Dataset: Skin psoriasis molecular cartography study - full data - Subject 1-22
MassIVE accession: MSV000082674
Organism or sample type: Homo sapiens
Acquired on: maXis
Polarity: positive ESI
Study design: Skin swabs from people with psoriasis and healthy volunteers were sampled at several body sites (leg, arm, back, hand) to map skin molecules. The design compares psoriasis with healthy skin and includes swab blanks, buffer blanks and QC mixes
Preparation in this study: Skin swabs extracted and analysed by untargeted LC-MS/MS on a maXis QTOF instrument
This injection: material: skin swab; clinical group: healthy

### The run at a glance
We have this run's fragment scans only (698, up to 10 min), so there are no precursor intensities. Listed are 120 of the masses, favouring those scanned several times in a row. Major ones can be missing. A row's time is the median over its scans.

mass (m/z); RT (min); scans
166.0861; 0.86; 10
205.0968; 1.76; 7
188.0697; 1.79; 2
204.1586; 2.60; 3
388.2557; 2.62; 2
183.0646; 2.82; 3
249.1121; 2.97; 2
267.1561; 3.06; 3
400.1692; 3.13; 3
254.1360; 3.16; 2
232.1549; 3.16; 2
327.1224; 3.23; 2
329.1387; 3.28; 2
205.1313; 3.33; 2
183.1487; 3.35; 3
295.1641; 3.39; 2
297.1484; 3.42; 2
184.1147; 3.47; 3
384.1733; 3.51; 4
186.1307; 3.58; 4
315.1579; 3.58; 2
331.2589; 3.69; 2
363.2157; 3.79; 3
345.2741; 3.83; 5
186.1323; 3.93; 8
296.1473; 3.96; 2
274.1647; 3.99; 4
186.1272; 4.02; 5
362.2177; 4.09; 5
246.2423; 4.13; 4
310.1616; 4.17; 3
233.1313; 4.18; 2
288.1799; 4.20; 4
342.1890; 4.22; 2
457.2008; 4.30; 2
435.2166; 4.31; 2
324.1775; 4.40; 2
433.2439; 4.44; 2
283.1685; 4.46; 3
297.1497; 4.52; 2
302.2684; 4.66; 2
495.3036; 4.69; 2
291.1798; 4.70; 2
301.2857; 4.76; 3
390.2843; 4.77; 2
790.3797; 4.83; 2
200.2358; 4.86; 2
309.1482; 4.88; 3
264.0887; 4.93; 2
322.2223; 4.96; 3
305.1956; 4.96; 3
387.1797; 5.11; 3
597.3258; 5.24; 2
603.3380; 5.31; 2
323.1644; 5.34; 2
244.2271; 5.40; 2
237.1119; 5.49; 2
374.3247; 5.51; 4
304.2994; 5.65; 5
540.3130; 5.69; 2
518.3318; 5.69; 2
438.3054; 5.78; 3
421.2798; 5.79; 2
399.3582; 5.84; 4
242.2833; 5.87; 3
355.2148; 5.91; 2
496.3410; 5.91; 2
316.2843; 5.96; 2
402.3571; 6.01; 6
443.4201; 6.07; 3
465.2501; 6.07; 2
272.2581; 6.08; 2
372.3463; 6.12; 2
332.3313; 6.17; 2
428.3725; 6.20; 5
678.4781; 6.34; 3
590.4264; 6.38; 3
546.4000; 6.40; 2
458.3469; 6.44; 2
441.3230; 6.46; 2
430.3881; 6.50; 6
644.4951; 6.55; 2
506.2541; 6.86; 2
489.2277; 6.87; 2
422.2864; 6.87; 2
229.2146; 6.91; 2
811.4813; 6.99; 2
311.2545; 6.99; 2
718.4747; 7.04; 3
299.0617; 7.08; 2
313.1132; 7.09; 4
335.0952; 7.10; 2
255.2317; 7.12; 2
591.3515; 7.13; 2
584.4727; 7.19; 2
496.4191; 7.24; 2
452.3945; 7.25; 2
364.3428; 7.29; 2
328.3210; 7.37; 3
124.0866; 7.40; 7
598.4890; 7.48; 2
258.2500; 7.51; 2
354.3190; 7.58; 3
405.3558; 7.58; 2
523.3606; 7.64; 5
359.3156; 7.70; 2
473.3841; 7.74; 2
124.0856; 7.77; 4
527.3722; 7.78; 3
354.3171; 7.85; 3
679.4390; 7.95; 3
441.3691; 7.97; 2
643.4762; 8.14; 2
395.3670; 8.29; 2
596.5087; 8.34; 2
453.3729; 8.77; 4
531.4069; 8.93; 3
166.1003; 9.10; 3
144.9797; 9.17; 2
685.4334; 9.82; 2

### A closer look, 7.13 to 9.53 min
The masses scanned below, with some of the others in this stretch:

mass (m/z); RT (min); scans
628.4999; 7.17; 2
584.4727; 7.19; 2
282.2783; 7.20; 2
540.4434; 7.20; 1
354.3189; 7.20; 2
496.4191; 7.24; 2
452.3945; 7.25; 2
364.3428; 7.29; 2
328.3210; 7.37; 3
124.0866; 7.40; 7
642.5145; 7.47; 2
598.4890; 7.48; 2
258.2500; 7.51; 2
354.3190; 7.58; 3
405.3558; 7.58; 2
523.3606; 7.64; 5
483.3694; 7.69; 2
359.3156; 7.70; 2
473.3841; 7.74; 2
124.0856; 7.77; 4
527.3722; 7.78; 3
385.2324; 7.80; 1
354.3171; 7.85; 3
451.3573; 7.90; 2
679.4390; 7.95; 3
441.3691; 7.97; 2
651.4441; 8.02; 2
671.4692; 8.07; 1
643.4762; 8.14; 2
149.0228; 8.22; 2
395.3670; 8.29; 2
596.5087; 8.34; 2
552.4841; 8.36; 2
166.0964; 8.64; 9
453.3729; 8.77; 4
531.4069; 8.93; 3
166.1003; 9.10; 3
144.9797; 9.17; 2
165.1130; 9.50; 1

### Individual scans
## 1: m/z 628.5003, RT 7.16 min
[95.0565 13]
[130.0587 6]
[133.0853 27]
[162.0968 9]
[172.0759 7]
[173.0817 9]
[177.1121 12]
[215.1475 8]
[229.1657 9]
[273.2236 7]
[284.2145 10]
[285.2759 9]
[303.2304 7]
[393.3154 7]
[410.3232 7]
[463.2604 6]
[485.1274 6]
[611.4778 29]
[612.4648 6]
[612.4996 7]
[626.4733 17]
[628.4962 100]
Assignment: Best ion formula, uncertain: C32H70NO10+.

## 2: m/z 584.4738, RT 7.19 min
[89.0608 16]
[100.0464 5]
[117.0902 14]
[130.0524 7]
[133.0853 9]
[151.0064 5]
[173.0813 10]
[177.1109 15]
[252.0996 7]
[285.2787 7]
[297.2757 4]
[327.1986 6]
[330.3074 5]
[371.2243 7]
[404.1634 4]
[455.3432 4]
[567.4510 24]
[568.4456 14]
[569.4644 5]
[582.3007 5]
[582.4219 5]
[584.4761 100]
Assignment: Best ion formula, uncertain: C30H66NO9+.

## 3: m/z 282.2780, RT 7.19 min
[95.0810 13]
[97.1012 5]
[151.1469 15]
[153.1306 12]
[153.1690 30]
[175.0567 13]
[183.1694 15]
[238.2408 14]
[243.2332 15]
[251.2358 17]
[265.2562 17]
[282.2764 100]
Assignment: Best ion formula, uncertain: C18H36NO+.

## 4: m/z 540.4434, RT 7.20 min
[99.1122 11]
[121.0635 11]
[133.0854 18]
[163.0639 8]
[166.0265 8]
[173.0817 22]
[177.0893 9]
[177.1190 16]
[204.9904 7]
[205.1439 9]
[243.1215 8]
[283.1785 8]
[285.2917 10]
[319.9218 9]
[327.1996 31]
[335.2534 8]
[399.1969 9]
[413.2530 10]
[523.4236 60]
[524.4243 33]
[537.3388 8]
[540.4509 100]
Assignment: Best ion formula, uncertain: C28H62NO8+. This scan alone may not settle the call.

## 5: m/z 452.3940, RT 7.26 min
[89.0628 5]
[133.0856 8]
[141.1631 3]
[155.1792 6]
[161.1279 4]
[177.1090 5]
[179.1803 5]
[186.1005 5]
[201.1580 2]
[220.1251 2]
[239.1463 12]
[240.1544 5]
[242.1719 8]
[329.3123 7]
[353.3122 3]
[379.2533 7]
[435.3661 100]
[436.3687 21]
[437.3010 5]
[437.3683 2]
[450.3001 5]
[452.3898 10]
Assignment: Best ion formula, uncertain: C24H54NO6+. This ion alone may not settle the call.
Peak assignments: 452.3898 = C24H54NO6+ (precursor) | 435.3661 = C24H51O6+ (NH3 lost) | 179.1803 = C13H23+ | 155.1792 = C11H23+

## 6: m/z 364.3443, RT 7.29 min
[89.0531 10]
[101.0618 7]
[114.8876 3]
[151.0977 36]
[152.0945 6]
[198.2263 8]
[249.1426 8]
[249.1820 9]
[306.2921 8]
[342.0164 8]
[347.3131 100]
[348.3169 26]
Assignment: Likely formula C20H42O4 ([M+NH4]+, ion C20H46NO4+). This scan alone may not settle the call.
Ranked candidates for C20H42O4 [M+NH4]+: 32% 2-[2-(2-tetradecoxyethoxy)ethoxy]ethanol, CCCCCCCCCCCCCCOCCOCCOCCO | 3% CC(C)CCCCCCCCCCCOCCOCCOCCO (in silico) | 65% other
Peak assignments: 347.3131 = C20H43O4+ (NH3 lost)

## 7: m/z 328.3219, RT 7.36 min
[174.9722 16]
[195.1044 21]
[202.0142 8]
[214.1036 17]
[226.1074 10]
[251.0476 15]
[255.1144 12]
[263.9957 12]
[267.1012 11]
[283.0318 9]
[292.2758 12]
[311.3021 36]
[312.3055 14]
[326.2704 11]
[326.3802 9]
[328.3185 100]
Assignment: Ion formula C20H42NO2+; adduct and structure open. This scan alone may not settle the call.

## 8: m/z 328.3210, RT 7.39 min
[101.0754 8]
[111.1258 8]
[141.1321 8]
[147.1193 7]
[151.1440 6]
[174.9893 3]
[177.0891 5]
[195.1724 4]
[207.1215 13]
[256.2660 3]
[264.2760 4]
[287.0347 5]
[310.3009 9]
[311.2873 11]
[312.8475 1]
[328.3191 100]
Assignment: Ion formula C20H42NO2+; adduct and structure open.

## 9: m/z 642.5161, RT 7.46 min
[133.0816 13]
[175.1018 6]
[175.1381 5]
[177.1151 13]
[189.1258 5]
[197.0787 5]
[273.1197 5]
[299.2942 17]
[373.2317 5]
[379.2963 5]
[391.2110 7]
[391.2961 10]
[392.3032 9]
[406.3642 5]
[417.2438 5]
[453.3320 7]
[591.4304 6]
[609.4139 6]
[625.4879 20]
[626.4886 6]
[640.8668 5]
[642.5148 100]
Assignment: Best ion formula, uncertain: C33H72NO10+. This scan alone may not settle the call.

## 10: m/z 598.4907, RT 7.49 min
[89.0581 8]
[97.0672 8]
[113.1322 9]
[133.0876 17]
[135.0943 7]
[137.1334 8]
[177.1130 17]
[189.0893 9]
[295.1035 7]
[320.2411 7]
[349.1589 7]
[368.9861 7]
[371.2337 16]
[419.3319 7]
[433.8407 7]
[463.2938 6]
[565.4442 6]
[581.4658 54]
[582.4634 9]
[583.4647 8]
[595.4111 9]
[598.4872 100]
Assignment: Best ion formula, uncertain: C31H68NO9+. This scan alone may not settle the call.

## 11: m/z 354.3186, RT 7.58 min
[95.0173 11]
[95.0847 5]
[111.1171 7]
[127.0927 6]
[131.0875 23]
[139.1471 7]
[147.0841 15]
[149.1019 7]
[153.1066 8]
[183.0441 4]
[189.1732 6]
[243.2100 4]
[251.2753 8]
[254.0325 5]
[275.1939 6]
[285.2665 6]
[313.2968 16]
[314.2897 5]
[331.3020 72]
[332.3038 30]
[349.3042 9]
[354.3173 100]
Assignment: By mass alone: 139.1471 C10H19+, 111.1171 C8H15+.

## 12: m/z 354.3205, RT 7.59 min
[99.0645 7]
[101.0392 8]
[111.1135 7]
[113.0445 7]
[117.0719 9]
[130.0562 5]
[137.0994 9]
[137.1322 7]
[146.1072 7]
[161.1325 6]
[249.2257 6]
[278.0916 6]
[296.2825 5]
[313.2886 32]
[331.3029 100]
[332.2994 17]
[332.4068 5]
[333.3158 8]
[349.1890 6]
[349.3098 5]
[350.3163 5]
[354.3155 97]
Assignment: By mass alone: 137.1322 C10H17+, 101.0392 C8H5+.

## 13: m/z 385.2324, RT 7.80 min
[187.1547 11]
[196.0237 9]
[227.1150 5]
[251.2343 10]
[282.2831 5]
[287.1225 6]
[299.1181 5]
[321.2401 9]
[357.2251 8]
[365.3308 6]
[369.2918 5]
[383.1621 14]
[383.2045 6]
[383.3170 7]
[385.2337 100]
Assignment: Best ion formula, uncertain: C22H34NaO4+. This scan alone may not settle the call.

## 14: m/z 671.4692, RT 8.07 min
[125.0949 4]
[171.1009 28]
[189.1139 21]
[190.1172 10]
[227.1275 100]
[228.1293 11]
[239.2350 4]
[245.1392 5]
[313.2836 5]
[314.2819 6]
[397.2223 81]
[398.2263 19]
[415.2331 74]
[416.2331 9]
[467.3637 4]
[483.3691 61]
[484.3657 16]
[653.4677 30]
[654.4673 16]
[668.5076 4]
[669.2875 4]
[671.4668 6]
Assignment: Best ion formula, uncertain: C37H67O10+.
Peak assignments: 671.4668 = C37H67O10+ (precursor) | 654.4673 = C37H66O9+• | 483.3691 = C28H51O6+ (C9H16O4 lost) | 415.2331 = C21H35O8+ | 397.2223 = C21H33O7+ | 245.1392 = C12H21O5+ | 239.2350 = C16H31O+ | 227.1275 = C12H19O4+ | 171.1009 = C9H15O3+

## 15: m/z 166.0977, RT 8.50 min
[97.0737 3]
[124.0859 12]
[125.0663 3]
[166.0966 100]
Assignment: Likely formula C8H11N3O ([M+H]+, ion C8H12N3O+).
Ranked candidates for C8H11N3O [M+H]+: 7% CC(=O)Nc1cc(C)cc(N)n1 (in silico) | 3% CC(=O)Nc1ccc(C)c(N)n1 (in silico) | 3% CC(=O)Nc1nc(N)ccc1C (in silico) | 87% other
Peak assignments: 166.0966 = C8H12N3O+ (precursor) | 124.0859 = C6H10N3+ (C2H2O lost)

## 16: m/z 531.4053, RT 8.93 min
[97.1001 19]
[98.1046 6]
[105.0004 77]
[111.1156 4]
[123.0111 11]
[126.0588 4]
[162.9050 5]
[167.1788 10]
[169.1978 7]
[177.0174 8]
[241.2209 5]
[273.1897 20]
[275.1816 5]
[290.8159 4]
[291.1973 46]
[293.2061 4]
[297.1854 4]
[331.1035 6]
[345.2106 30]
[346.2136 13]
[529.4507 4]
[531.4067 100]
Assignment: [M+H]+ of C30H58O5S; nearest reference CCCCCCCCCCCCOC(=O)CCSCCC(=O)OCCCCCCC(O)CCCCC, or a close isomer. Branching and double-bond position are not determined by this spectrum.
Peak assignments: 531.4067 = C30H59O5S+ (precursor) | 345.2106 = C18H33O4S+ (C12H26O lost) | 273.1897 = C15H29O2S+ | 167.1788 = C12H23+ | 123.0111 = C3H7O3S+ | 111.1156 = C8H15+ | 105.0004 = C3H5O2S+ | 97.1001 = C7H13+

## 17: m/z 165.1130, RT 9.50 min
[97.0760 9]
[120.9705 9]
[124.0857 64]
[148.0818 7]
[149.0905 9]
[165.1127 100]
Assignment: Ion formula C8H13N4+; adduct and structure open.
Peak assignments: 165.1127 = C8H13N4+ (precursor) | 124.0857 = C6H10N3+ (C2H3N lost) | 97.0760 = C5H9N2+ (C3H4N2 lost)

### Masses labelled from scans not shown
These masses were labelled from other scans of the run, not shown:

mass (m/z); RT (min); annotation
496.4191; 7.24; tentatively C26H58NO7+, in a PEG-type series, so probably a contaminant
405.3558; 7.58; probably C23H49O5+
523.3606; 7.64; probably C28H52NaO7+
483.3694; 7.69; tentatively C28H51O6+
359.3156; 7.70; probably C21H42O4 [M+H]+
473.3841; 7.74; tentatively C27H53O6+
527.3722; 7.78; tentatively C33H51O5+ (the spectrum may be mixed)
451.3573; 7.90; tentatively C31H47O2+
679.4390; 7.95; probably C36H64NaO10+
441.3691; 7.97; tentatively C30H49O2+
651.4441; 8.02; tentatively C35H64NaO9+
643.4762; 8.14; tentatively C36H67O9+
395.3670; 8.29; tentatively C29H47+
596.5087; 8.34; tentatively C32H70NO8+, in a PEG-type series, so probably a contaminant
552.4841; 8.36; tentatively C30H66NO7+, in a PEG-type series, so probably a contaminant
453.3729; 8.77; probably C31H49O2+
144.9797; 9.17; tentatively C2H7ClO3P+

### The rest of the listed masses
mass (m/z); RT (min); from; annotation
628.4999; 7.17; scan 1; tentatively C32H70NO10+, in a PEG-type series, so probably a contaminant
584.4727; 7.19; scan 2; tentatively C30H66NO9+, in a PEG-type series, so probably a contaminant
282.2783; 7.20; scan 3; tentatively C18H36NO+
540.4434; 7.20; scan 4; tentatively C28H62NO8+, in a PEG-type series, so probably a contaminant
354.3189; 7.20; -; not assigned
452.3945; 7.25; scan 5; tentatively C24H54NO6+, in a PEG-type series, so probably a contaminant
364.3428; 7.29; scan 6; probably C20H42O4 [M+NH4]+, in a PEG-type series, so probably a contaminant
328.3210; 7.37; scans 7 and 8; probably C20H42NO2+
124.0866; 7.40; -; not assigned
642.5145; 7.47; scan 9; tentatively C33H72NO10+, in a PEG-type series, so probably a contaminant
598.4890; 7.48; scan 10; tentatively C31H68NO9+, in a PEG-type series, so probably a contaminant
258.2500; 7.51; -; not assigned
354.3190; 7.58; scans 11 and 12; not assigned
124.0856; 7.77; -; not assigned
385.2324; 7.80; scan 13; tentatively C22H34NaO4+
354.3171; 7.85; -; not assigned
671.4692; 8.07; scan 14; tentatively C37H67O10+
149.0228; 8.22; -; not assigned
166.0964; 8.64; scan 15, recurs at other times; probably C8H11N3O [M+H]+ (perhaps background, or a peak's tail)
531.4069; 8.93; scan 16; tentatively CCCCCCCCCCCCOC(=O)CCSCCC(=O)OCCCCCCC(O)CCCCC or an isomer, C30H58O5S [M+H]+, usually a lab contaminant
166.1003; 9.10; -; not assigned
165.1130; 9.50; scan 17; C8H13N4+